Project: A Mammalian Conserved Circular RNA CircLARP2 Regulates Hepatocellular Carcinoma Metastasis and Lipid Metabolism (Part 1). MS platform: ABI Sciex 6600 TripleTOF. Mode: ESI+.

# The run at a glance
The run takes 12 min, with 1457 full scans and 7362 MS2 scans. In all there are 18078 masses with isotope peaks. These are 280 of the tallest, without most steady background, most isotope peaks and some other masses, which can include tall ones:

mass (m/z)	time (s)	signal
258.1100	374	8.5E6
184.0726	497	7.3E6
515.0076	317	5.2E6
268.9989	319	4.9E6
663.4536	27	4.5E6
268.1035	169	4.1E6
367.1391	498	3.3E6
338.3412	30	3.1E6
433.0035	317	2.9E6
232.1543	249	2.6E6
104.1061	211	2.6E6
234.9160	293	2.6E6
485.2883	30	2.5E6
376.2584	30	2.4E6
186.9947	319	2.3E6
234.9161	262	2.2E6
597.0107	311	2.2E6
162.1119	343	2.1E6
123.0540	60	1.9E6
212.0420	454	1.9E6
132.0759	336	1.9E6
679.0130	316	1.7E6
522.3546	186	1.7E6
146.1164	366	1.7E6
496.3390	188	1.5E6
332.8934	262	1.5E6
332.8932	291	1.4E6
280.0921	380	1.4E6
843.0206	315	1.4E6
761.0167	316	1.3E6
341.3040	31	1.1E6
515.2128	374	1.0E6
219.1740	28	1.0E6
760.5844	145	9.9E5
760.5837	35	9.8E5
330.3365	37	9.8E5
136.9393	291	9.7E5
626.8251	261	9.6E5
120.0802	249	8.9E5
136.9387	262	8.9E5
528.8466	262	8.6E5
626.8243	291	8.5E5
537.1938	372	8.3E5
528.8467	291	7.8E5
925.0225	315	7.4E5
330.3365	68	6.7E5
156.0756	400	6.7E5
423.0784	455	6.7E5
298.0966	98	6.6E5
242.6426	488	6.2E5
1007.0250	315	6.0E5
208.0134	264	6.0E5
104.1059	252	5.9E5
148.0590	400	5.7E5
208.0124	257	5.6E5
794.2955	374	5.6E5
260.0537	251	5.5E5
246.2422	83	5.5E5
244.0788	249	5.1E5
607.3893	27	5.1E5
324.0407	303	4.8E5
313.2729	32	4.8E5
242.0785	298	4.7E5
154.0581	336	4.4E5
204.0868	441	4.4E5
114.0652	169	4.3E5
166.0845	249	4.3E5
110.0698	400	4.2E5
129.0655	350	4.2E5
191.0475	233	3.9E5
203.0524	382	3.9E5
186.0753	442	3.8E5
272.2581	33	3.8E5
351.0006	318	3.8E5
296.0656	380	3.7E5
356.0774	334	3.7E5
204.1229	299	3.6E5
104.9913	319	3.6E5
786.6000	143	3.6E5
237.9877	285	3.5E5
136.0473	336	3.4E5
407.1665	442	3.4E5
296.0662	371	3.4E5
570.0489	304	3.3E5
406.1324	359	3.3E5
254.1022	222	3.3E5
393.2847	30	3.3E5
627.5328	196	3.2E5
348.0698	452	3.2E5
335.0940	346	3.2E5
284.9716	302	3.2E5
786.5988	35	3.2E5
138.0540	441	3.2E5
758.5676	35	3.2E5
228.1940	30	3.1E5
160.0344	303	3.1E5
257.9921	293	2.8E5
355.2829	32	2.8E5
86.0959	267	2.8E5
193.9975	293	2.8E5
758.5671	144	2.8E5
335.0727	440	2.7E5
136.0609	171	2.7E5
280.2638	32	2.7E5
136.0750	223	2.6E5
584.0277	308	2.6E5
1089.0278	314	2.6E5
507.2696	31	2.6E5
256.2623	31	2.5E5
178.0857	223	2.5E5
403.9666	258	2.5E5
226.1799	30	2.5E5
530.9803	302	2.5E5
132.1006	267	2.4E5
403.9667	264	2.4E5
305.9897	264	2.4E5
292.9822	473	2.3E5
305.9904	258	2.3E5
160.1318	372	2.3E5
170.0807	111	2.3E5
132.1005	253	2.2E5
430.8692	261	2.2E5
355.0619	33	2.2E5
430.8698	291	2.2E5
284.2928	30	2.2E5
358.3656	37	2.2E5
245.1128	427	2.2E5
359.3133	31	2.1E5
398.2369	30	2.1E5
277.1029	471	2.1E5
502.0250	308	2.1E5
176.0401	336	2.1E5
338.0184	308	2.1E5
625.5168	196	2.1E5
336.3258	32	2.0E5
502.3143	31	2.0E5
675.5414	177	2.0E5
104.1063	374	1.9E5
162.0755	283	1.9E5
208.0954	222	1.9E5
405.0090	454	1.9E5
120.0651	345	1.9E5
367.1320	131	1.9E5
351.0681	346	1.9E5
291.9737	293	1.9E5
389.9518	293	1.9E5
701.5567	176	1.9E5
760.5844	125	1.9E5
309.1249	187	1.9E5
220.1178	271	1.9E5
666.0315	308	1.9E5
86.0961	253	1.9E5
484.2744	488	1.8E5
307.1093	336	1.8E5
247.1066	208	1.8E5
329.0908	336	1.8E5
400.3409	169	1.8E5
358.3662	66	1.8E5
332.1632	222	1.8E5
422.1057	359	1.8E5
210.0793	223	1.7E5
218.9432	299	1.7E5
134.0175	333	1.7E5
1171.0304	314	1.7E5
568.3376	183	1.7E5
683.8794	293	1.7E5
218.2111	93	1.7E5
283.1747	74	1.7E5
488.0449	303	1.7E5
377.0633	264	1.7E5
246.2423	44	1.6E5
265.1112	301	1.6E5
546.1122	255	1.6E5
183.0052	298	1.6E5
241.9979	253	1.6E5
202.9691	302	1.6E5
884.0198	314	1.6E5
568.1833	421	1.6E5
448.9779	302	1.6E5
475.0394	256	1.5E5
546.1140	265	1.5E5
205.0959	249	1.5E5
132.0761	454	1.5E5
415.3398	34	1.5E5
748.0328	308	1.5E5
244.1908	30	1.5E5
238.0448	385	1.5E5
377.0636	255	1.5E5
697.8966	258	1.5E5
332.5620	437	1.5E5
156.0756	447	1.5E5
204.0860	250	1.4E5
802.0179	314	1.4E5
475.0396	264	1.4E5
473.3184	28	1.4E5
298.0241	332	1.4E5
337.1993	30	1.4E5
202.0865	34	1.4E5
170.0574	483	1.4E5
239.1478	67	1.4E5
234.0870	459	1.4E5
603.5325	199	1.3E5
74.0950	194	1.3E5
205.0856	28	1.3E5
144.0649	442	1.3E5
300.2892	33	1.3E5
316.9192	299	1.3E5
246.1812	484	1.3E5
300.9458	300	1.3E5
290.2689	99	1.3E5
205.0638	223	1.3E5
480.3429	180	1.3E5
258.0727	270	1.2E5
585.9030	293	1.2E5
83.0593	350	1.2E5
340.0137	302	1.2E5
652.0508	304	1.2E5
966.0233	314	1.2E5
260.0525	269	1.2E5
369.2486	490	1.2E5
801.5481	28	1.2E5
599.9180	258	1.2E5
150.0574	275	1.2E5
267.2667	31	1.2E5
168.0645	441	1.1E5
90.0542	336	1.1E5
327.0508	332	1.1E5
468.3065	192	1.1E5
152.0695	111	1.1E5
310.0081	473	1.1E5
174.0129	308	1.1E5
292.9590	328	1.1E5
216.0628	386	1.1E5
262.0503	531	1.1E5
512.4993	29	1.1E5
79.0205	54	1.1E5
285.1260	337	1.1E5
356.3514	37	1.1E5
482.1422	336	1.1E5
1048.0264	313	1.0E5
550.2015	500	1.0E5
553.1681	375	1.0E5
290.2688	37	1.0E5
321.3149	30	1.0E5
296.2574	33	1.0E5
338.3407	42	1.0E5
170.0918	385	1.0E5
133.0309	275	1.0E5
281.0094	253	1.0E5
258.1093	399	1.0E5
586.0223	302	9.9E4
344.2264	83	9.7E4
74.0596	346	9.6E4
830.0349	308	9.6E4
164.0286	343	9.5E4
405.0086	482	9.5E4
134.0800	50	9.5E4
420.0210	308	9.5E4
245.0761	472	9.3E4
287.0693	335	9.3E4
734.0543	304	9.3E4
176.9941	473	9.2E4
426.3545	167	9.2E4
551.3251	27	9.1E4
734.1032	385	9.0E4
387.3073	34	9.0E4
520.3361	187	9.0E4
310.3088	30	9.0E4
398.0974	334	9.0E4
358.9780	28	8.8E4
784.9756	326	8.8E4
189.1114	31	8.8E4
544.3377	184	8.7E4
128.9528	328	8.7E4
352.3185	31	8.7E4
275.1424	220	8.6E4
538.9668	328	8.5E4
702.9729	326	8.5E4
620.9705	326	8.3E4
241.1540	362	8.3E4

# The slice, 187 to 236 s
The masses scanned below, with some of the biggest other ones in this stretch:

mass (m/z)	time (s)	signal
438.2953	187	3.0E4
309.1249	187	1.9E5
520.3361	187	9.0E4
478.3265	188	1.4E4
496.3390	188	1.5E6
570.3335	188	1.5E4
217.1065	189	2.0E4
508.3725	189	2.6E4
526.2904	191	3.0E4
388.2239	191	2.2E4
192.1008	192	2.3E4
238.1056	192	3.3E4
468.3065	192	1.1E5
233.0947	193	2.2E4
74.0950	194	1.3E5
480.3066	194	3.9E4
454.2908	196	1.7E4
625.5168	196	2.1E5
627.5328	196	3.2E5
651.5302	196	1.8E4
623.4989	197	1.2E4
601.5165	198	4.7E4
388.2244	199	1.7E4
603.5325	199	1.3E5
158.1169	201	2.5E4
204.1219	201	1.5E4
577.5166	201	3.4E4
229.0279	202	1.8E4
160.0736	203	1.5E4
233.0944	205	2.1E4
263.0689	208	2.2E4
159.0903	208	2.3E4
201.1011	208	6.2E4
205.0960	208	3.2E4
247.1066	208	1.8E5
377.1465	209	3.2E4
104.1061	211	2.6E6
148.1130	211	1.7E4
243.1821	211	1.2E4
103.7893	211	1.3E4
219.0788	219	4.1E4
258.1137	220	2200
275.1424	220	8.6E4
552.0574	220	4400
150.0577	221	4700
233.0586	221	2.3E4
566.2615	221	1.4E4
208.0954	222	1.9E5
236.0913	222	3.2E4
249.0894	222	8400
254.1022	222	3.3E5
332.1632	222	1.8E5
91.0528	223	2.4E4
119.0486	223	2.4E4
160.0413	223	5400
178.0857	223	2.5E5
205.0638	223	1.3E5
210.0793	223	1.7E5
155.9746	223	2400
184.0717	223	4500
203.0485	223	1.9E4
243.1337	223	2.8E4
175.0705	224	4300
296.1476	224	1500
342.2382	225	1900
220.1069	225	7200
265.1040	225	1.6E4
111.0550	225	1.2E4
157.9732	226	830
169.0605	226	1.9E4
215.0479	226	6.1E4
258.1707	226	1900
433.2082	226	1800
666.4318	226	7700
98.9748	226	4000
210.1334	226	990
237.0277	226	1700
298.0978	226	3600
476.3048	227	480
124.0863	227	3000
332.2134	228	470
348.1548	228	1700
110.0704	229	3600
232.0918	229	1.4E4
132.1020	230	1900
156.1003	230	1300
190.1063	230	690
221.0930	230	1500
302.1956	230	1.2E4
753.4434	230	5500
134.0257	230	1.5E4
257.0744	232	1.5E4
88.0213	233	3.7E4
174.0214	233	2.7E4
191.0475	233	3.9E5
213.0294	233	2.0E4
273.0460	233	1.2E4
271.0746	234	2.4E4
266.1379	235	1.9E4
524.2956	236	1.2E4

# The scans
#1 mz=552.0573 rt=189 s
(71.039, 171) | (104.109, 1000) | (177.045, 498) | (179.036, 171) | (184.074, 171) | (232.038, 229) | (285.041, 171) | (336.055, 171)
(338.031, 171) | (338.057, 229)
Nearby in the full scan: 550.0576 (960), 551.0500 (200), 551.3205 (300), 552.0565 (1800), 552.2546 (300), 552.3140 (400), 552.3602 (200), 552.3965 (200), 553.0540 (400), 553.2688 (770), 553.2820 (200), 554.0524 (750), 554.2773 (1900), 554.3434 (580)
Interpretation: Low-mass fragments fit 104.109 C5H14NO+. Commonly read as 104.109 (choline), though other structures fit.

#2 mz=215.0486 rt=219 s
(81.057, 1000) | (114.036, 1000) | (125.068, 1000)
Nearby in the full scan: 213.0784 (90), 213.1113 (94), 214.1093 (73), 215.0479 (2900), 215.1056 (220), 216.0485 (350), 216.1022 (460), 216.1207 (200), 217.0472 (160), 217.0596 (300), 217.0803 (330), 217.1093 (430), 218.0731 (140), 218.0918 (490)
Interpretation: Best ion formula, uncertain: C8H11N2O3S+. Estimated probability 0.51.
Assigned peaks: 114.036 C5H8NS+

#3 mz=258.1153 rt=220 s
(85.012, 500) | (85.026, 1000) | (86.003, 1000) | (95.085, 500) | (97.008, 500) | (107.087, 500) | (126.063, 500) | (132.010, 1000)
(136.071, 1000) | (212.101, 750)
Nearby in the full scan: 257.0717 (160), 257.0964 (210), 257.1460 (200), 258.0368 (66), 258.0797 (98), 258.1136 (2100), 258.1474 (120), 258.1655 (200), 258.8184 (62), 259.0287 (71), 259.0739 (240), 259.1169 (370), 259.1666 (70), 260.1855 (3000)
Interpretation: Composition C12H20NO3S+; not identified further. This ion alone may not settle the call. Much of the strong signal is not assigned to this ion.

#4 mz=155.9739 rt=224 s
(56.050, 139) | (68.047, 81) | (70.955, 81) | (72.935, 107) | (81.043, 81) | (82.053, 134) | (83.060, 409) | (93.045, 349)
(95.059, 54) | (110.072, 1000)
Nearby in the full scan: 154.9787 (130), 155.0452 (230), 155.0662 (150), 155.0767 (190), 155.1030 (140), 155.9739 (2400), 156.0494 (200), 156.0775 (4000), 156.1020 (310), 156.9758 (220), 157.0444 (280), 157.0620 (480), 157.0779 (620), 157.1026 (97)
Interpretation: No annotation. The spectrum may be mixed.

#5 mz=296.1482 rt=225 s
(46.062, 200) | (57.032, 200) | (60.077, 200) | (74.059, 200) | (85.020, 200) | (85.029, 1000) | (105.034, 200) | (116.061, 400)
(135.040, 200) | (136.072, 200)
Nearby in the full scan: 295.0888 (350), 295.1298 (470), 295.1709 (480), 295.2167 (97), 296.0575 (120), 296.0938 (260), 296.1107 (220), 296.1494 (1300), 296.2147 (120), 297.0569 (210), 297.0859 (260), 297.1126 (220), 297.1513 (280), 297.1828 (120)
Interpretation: Best ion formula, uncertain: C15H22NO5+. The call may need more than this one scan. Estimated probability 0.72.
Assigned peaks: 57.032 C3H5O+; 74.059 C3H8NO+; 85.029 C4H5O2+; 105.034 C7H5O+

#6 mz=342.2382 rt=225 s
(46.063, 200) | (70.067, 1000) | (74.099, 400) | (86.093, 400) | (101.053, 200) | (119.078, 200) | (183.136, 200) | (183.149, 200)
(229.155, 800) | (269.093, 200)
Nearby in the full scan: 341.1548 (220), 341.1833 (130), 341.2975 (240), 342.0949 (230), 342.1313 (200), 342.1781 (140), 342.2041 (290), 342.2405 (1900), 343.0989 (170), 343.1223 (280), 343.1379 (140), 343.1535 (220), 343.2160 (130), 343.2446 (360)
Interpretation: Composition C17H32N3O4+; not identified further. A better scan would help confirm this. Much of the strong signal is not assigned to this ion.

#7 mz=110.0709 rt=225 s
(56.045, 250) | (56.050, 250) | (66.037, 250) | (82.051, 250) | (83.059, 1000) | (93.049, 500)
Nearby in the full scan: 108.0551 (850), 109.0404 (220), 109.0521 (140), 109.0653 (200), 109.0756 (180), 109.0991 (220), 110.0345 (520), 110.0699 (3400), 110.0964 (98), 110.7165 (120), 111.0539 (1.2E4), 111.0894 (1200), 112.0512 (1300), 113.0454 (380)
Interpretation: Best ion formula, uncertain: C5H8N3+. Possibly formed in the source. Estimated probability 0.78.
Assigned peaks: 56.050 C3H6N+ loss of C2H2N2; 83.059 C4H7N2+ loss of HCN

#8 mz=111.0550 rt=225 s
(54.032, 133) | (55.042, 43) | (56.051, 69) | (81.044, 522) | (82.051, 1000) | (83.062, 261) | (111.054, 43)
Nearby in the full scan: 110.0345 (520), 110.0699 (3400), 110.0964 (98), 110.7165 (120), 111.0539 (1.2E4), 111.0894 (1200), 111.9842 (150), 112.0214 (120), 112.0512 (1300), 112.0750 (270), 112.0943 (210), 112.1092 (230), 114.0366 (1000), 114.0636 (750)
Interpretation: Likely formula C5H6N2O ([M+H]+, ion C5H7N2O+). Much of the strong signal is not assigned to this ion.

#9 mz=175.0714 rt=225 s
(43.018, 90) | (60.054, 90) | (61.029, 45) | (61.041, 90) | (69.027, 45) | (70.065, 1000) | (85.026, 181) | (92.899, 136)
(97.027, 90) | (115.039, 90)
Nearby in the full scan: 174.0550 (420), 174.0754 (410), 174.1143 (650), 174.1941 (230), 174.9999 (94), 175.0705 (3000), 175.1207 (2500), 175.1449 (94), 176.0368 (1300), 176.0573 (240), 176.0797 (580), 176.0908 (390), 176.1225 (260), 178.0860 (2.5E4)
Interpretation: Best ion formula, uncertain: C6H11N2O4+. The call may need more than this one scan. Estimated probability 0.80.
Structure candidates, most likely first: [(3R,4S,5R)-3,4-dihydroxy-5-(hydroxymethyl)oxolan-2-yl]urea, NC(=O)NC1OC(CO)C(O)C1O as [M+H-H2O]+ 0.13; NC1=NC2OC(CO)C(O)C2O1 as [M+H]+ 0.12; NC1=NC2OCC(O)(CO)C2O1 as [M+H]+ 0.05; NC1=NC2OCC(O)C(O)C2O1 as [M+H]+ 0.03; not listed 0.67
Assigned peaks: 43.018 C2H3O+; 61.029 C2H5O2+; 70.065 C4H8N+; 97.027 C5H5O2+ loss of CH6N2O2; 115.039 C5H7O3+ loss of CH4N2O

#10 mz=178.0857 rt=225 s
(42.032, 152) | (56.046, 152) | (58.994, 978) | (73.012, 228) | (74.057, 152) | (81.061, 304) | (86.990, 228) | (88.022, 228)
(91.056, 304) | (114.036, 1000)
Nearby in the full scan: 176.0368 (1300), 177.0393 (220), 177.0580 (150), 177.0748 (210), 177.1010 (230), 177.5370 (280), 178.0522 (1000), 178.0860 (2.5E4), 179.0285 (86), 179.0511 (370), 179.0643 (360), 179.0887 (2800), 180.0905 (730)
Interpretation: Composition C10H12NO2+; not identified further. A better scan would help confirm this. Much of the strong signal is not assigned to this ion.

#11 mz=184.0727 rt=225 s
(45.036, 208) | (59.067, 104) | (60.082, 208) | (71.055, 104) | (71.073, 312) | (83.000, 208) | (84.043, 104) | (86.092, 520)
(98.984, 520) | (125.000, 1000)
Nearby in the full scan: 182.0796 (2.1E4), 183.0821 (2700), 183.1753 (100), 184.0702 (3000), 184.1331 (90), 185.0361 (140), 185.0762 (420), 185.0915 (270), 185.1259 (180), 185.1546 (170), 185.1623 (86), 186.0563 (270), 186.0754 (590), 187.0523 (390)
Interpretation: Tentatively Phosphocholine, C[N+](C)(C)CCOP(=O)([O-])O or a related isomer (C5H15NO4P, [M]+). Estimated probability 0.64.
Structure candidates for C5H14NO4P [M]+, most likely first: Phosphocholine, C[N+](C)(C)CCOP(=O)([O-])O 0.47; not listed 0.53
Assigned peaks: 60.082 C3H10N+; 84.043 C4H6NO+; 98.984 H4O4P+ loss of C5H11N; 125.000 C2H6O4P+ loss of C3H9N

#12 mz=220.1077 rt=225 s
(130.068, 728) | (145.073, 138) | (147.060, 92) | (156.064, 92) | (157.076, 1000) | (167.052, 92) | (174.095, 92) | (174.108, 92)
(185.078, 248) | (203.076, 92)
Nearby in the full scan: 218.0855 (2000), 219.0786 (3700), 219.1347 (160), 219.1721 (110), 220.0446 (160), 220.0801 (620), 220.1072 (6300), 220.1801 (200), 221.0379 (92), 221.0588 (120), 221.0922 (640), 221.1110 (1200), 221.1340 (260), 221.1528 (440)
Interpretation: Best ion formula, uncertain: C11H14N3O2+. The call may need more than this one scan. Much of the strong signal is not assigned to this ion.

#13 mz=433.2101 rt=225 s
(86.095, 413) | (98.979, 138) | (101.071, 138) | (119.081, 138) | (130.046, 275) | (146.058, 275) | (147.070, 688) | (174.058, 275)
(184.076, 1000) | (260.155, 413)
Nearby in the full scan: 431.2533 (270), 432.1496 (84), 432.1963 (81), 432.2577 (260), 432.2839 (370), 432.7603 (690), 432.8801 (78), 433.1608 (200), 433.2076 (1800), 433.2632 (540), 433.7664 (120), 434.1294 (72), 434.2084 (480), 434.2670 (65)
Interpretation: Low-mass fragments fit 101.071 C4H9N2O+, 86.095 C5H12N+. The spectrum may be mixed.

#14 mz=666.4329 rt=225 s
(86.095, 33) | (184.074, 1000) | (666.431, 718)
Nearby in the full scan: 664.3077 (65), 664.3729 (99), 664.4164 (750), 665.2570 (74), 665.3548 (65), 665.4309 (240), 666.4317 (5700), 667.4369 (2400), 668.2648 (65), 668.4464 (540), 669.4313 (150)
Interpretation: A weak lead: PC 25:1;O2, C33H64NO10P, [M+H]+. A better scan would help confirm this. Estimated probability 0.65.

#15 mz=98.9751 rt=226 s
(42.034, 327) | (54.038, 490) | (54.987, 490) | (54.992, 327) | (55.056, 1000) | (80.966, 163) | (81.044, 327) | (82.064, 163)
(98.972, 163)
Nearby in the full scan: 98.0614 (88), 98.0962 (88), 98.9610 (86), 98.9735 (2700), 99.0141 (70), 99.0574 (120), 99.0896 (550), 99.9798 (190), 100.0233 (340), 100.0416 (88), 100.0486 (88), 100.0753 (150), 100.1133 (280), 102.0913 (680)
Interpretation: Neutral losses: H2O to 80.966.

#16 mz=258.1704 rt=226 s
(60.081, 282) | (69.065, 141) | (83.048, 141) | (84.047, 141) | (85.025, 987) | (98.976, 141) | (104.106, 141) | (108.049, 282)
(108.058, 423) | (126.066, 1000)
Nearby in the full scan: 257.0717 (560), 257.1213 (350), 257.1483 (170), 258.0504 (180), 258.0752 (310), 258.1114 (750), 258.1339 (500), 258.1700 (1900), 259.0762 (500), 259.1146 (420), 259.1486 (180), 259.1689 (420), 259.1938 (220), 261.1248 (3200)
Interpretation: Best ion formula, uncertain: C13H24NO4+. A better scan would help confirm this. Estimated probability 0.82.
Assigned peaks: 60.081 C3H10N+; 83.048 C5H7O+; 104.106 C5H14NO+

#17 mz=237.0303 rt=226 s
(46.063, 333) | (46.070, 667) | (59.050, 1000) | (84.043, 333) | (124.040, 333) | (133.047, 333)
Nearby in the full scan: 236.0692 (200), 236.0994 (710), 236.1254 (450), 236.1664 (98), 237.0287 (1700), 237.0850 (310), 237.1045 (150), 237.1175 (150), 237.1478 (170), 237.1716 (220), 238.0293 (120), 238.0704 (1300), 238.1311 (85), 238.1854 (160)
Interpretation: Best ion formula, uncertain: C8H10N2NaO3S+. This ion alone may not settle the call. Estimated probability 0.79.
Assigned peaks: 59.050 C3H7O+; 124.040 C6H6NO2+

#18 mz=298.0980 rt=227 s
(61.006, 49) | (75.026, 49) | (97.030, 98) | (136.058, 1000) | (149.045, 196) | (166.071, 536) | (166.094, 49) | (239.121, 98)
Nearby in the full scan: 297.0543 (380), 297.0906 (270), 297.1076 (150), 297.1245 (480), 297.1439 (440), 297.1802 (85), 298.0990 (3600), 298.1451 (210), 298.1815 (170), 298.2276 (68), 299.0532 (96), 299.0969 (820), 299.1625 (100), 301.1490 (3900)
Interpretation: [M+H]+ of C11H15N5O3S, probably 5'-methylthioadenosine, CSCC1OC(n2cnc3c(N)ncnc32)C(O)C1O. Estimated probability 0.85. Class: 5'-deoxyribonucleosides. A better scan would help confirm this.
Structure candidates for C11H15N5O3S [M+H]+, most likely first: 5'-methylthioadenosine, CSCC1OC(n2cnc3c(N)ncnc32)C(O)C1O 0.85; not listed 0.15
Assigned peaks: 75.026 C3H7S+; 97.030 C5H5O2+; 149.045 C6H5N4O+; 166.071 C6H8N5O+

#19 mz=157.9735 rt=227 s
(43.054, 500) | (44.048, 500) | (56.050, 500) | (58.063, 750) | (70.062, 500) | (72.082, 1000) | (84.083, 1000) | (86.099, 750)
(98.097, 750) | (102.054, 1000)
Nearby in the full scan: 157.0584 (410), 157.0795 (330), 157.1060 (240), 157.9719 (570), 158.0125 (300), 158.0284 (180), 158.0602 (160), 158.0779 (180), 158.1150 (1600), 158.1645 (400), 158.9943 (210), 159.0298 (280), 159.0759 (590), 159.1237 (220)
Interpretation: Unassigned. The spectrum may be mixed.

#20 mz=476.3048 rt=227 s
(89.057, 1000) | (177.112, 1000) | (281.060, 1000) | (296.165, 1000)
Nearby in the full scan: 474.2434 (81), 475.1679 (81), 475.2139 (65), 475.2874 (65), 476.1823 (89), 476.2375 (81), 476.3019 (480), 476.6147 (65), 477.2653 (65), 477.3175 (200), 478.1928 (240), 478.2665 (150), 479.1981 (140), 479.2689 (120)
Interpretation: Best ion formula, uncertain: C20H46NO11+.

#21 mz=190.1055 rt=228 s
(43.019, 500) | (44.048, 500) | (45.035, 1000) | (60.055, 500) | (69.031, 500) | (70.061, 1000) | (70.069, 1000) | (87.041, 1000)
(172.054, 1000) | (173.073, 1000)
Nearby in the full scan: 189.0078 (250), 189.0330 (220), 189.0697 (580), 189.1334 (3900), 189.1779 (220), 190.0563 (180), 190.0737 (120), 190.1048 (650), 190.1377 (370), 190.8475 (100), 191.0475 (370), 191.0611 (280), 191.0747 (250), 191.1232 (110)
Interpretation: Composition C8H16NO4+; not identified further. A better scan would help confirm this. Much of the strong signal is not assigned to this ion. The spectrum may be mixed.

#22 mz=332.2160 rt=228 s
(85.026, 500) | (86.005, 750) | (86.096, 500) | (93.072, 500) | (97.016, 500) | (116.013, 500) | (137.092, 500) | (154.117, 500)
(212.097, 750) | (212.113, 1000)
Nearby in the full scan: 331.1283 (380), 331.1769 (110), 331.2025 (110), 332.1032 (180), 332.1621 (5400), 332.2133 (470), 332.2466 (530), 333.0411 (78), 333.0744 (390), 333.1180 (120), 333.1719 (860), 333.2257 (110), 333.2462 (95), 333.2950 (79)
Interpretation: Low-mass fragments fit 86.096 C5H12N+. Commonly read as 86.096 (leucine or isoleucine immonium), though other structures fit. The spectrum may be mixed.

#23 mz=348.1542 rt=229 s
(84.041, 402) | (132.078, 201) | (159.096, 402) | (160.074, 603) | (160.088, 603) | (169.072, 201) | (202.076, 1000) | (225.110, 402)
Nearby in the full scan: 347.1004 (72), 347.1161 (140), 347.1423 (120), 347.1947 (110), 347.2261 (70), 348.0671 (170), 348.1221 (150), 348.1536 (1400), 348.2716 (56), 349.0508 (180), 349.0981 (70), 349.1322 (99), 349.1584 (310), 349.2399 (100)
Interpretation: Likely formula C17H21N3O5 ([M+H]+, ion C17H22N3O5+). Estimated probability 0.72.
Structure candidates for C17H21N3O5 [M+H]+, most likely first: COC(=O)C(Cc1c[nH]c2ccccc12)NC(=O)CCC(N)C(=O)O (in silico) 0.18; not listed 0.82
Assigned peaks: 160.074 C10H10NO+

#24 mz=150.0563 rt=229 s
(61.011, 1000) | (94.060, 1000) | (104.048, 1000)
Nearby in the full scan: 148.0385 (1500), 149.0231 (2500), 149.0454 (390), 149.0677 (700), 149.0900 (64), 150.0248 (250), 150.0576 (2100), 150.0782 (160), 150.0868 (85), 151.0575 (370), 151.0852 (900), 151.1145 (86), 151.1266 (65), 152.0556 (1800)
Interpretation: Composition C8H8NO2+; not identified further. A better scan would help confirm this. Much of the strong signal is not assigned to this ion.

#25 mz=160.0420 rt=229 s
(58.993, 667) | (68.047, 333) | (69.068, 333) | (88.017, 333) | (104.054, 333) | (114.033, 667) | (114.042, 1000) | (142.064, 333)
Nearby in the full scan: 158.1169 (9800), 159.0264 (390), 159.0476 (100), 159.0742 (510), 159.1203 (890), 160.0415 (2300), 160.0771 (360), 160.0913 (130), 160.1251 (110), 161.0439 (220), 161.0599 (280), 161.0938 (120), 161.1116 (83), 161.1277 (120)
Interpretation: Best ion formula, uncertain: C6H10NO2S+. Much of the strong signal is not assigned to this ion.

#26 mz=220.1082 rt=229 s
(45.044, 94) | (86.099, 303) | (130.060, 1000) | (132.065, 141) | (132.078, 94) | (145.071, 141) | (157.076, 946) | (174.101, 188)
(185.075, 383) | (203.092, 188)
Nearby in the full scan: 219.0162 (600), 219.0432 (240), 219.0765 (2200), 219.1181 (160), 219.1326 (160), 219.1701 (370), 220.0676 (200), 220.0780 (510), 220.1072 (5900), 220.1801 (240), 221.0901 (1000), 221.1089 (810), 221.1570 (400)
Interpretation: Best ion formula, uncertain: C11H14N3O2+. The call may need more than this one scan. Estimated probability 0.67.
Assigned peaks: 130.060 C4H8N3O2+ loss of C7H6; 132.078 C4H10N3O2+ loss of C7H4; 157.076 C10H9N2+ loss of CH5NO2; 174.101 C10H12N3+ loss of CH2O2

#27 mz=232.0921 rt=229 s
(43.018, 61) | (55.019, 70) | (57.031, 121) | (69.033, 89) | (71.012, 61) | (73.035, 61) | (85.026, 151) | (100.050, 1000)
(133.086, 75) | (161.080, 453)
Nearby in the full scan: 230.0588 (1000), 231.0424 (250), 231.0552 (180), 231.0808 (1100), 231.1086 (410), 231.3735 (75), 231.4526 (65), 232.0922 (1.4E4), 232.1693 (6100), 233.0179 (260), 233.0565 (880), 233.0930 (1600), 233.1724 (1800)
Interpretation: Best ion formula, uncertain: C8H14N3O5+. Estimated probability 0.59.
Assigned peaks: 43.018 C2H3O+; 55.019 C3H3O+; 69.033 C4H5O+; 71.012 C3H3O2+; 100.050 C3H6N3O+; 133.086 C6H13O3+ loss of C2HN3O2; 161.080 C7H13O4+ loss of CHN3O

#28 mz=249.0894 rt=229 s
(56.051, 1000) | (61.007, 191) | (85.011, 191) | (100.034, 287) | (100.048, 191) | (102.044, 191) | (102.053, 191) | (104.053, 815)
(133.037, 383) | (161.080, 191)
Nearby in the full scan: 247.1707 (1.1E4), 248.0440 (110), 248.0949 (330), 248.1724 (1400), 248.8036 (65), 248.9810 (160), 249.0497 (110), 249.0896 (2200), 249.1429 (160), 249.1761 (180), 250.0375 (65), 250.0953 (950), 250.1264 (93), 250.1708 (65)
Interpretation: Low-mass fragments fit 56.051 C3H6N+.

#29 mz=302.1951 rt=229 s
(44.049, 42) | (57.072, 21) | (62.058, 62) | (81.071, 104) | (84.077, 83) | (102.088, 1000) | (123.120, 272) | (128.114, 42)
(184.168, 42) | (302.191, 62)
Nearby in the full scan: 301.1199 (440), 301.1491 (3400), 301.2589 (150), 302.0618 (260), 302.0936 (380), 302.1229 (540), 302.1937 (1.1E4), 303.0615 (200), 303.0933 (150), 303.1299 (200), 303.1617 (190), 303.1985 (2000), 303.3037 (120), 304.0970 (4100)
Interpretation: Low-mass fragments fit 81.071 C6H9+, 62.058 C2H8NO+.

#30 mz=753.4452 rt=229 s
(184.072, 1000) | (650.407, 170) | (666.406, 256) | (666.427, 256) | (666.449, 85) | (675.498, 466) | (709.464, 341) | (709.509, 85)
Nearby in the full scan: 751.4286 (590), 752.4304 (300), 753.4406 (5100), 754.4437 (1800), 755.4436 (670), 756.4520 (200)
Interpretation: Candidate ion formulas, none certain: C37H71O11P2+ 0.16.

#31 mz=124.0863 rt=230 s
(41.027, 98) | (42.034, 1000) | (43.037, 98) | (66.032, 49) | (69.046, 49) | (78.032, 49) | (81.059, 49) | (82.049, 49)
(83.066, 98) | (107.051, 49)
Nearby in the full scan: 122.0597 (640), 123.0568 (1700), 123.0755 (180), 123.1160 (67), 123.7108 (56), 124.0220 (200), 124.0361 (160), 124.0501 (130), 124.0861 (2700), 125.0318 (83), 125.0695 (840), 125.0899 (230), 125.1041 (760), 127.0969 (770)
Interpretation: Likely formula C6H9N3 ([M+H]+, ion C6H10N3+). Estimated probability 0.80.
Structure candidates for C6H9N3 [M+H]+, most likely first: 2,4,6-trimethyl-1,3,5-triazine, Cc1nc(C)nc(C)n1 0.22; 3,3'-Iminobispropanenitrile, N#CCCNCCC#N 0.16; not listed 0.62
Assigned peaks: 42.034 C2H4N+ loss of C4H6N2; 66.032 C4H4N+ loss of C2H6N2; 69.046 C3H5N2+ loss of C3H5N

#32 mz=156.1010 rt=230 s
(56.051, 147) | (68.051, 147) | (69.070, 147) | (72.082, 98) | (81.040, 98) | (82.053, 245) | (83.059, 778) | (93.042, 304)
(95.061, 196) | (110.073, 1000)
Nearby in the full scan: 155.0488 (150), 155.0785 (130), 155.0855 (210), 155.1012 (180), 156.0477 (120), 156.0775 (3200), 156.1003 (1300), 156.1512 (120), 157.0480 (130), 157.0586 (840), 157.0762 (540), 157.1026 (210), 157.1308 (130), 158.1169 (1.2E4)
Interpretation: Low-mass fragments fit 95.061 C5H7N2+, 72.082 C4H10N+, 69.070 C5H9+. The spectrum may be mixed.

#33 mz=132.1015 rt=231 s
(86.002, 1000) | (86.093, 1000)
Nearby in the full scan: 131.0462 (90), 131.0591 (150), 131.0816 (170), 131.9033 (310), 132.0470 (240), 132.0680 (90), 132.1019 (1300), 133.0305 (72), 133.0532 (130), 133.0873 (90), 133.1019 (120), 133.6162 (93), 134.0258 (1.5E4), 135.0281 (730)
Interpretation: Composition C6H14NO2+; not identified further. A better scan would help confirm this.

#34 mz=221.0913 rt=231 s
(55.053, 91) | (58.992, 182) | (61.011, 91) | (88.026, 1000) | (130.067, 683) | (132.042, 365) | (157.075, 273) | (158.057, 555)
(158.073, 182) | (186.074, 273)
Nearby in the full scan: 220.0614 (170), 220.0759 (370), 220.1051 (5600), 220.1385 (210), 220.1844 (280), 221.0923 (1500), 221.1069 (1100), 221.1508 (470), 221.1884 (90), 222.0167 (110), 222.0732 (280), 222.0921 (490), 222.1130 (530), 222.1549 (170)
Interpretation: Low-mass fragments fit 55.053 C4H7+. The spectrum may be mixed.

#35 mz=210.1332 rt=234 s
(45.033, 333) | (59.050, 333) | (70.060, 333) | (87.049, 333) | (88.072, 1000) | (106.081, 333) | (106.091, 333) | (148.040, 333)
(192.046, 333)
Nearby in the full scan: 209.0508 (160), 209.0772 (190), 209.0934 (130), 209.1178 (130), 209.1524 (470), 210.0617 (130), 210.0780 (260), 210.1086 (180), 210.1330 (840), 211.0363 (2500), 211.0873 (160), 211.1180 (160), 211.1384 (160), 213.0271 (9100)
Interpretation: Best ion formula, uncertain: C8H20NO5+. The call may need more than this one scan. Much of the strong signal is not assigned to this ion.

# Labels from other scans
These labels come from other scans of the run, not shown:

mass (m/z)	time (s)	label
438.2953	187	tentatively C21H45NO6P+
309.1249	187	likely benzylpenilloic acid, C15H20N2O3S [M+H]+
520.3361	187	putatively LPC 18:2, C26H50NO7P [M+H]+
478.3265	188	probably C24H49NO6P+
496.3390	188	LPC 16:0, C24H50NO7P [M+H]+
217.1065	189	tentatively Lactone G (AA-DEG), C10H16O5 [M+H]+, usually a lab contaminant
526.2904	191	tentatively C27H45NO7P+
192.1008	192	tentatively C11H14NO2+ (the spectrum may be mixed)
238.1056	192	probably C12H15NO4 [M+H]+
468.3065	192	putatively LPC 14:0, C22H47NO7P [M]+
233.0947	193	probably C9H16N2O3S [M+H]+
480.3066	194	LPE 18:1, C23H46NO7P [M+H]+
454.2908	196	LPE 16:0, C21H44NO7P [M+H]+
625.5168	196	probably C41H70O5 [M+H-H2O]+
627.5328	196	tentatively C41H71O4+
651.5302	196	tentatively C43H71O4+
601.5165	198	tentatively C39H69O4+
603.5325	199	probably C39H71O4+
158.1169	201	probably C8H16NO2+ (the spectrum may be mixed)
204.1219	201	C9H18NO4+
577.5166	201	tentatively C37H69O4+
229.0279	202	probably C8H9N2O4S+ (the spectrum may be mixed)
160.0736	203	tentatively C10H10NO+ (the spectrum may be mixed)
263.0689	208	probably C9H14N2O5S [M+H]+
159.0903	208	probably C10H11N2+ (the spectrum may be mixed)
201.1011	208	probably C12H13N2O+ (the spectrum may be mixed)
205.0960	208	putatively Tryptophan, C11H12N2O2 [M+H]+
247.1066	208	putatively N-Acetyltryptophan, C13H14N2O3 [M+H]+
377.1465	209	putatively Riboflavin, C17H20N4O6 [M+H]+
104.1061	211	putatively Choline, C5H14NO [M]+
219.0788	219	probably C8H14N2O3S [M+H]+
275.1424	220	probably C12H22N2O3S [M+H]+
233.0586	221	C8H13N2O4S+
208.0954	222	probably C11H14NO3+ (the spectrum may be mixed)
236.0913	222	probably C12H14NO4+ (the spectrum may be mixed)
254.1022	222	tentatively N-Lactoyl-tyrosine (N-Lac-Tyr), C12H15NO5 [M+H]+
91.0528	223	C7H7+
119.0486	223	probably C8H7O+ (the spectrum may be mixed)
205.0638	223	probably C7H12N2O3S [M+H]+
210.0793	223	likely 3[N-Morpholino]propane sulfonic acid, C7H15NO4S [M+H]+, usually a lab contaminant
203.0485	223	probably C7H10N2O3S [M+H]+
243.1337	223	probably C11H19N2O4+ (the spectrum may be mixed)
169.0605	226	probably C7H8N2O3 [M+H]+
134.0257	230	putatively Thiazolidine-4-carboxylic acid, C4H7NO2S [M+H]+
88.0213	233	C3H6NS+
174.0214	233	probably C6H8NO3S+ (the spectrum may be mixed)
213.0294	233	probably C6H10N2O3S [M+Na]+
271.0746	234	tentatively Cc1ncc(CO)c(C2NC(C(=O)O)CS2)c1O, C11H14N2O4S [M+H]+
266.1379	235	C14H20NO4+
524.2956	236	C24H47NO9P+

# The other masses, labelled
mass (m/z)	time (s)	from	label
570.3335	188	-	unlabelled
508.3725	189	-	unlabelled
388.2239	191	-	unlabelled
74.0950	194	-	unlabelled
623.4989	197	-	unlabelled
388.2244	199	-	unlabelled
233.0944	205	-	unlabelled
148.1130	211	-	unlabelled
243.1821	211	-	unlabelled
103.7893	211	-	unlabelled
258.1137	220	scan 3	probably C12H20NO3S+ (the spectrum may be mixed)
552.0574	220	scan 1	unlabelled
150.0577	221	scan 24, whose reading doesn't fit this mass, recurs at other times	unlabelled (perhaps background, or a peak's tail)
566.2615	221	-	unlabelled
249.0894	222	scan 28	unlabelled
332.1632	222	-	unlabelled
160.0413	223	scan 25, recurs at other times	tentatively C6H10NO2S+ (the spectrum may be mixed) (perhaps background, or a peak's tail)
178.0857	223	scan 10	probably C10H12NO2+ (the spectrum may be mixed)
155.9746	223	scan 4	unlabelled
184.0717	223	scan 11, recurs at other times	tentatively Phosphocholine or an isomer, C5H15NO4P [M]+ (perhaps background, or a peak's tail)
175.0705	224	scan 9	tentatively C6H11N2O4+
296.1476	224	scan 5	tentatively C15H22NO5+
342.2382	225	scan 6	probably C17H32N3O4+ (the spectrum may be mixed)
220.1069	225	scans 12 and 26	tentatively C11H14N3O2+ (the spectrum may be mixed)
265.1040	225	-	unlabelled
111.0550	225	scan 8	probably C5H6N2O [M+H]+ (the spectrum may be mixed)
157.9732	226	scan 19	unlabelled
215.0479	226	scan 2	tentatively C8H11N2O3S+
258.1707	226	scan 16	tentatively C13H24NO4+
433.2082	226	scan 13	unlabelled
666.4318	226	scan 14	tentatively PC 25:1;O2, C33H64NO10P [M+H]+
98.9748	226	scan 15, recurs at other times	unlabelled (perhaps background, or a peak's tail)
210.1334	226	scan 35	tentatively C8H20NO5+ (the spectrum may be mixed)
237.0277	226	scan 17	tentatively C8H10N2NaO3S+
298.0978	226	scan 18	likely 5'-methylthioadenosine, C11H15N5O3S [M+H]+
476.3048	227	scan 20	tentatively C20H46NO11+
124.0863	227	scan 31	probably C6H9N3 [M+H]+
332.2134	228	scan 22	unlabelled
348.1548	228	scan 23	probably C17H21N3O5 [M+H]+
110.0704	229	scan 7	tentatively C5H8N3+
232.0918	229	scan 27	tentatively C8H14N3O5+
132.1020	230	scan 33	probably C6H14NO2+
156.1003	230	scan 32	unlabelled
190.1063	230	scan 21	probably C8H16NO4+ (the spectrum may be mixed)
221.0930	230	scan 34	unlabelled
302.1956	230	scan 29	unlabelled
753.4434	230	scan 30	unlabelled
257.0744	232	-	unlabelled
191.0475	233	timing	probably [M+H]+ of the molecule that gives 213.0294 (C6H10N2O3S)
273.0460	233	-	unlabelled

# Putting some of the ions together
- At 233 s, 2 masses probably come from one molecule, C6H10N2O3S: 213.0294 [M+Na]+ and 191.0475 [M+H]+.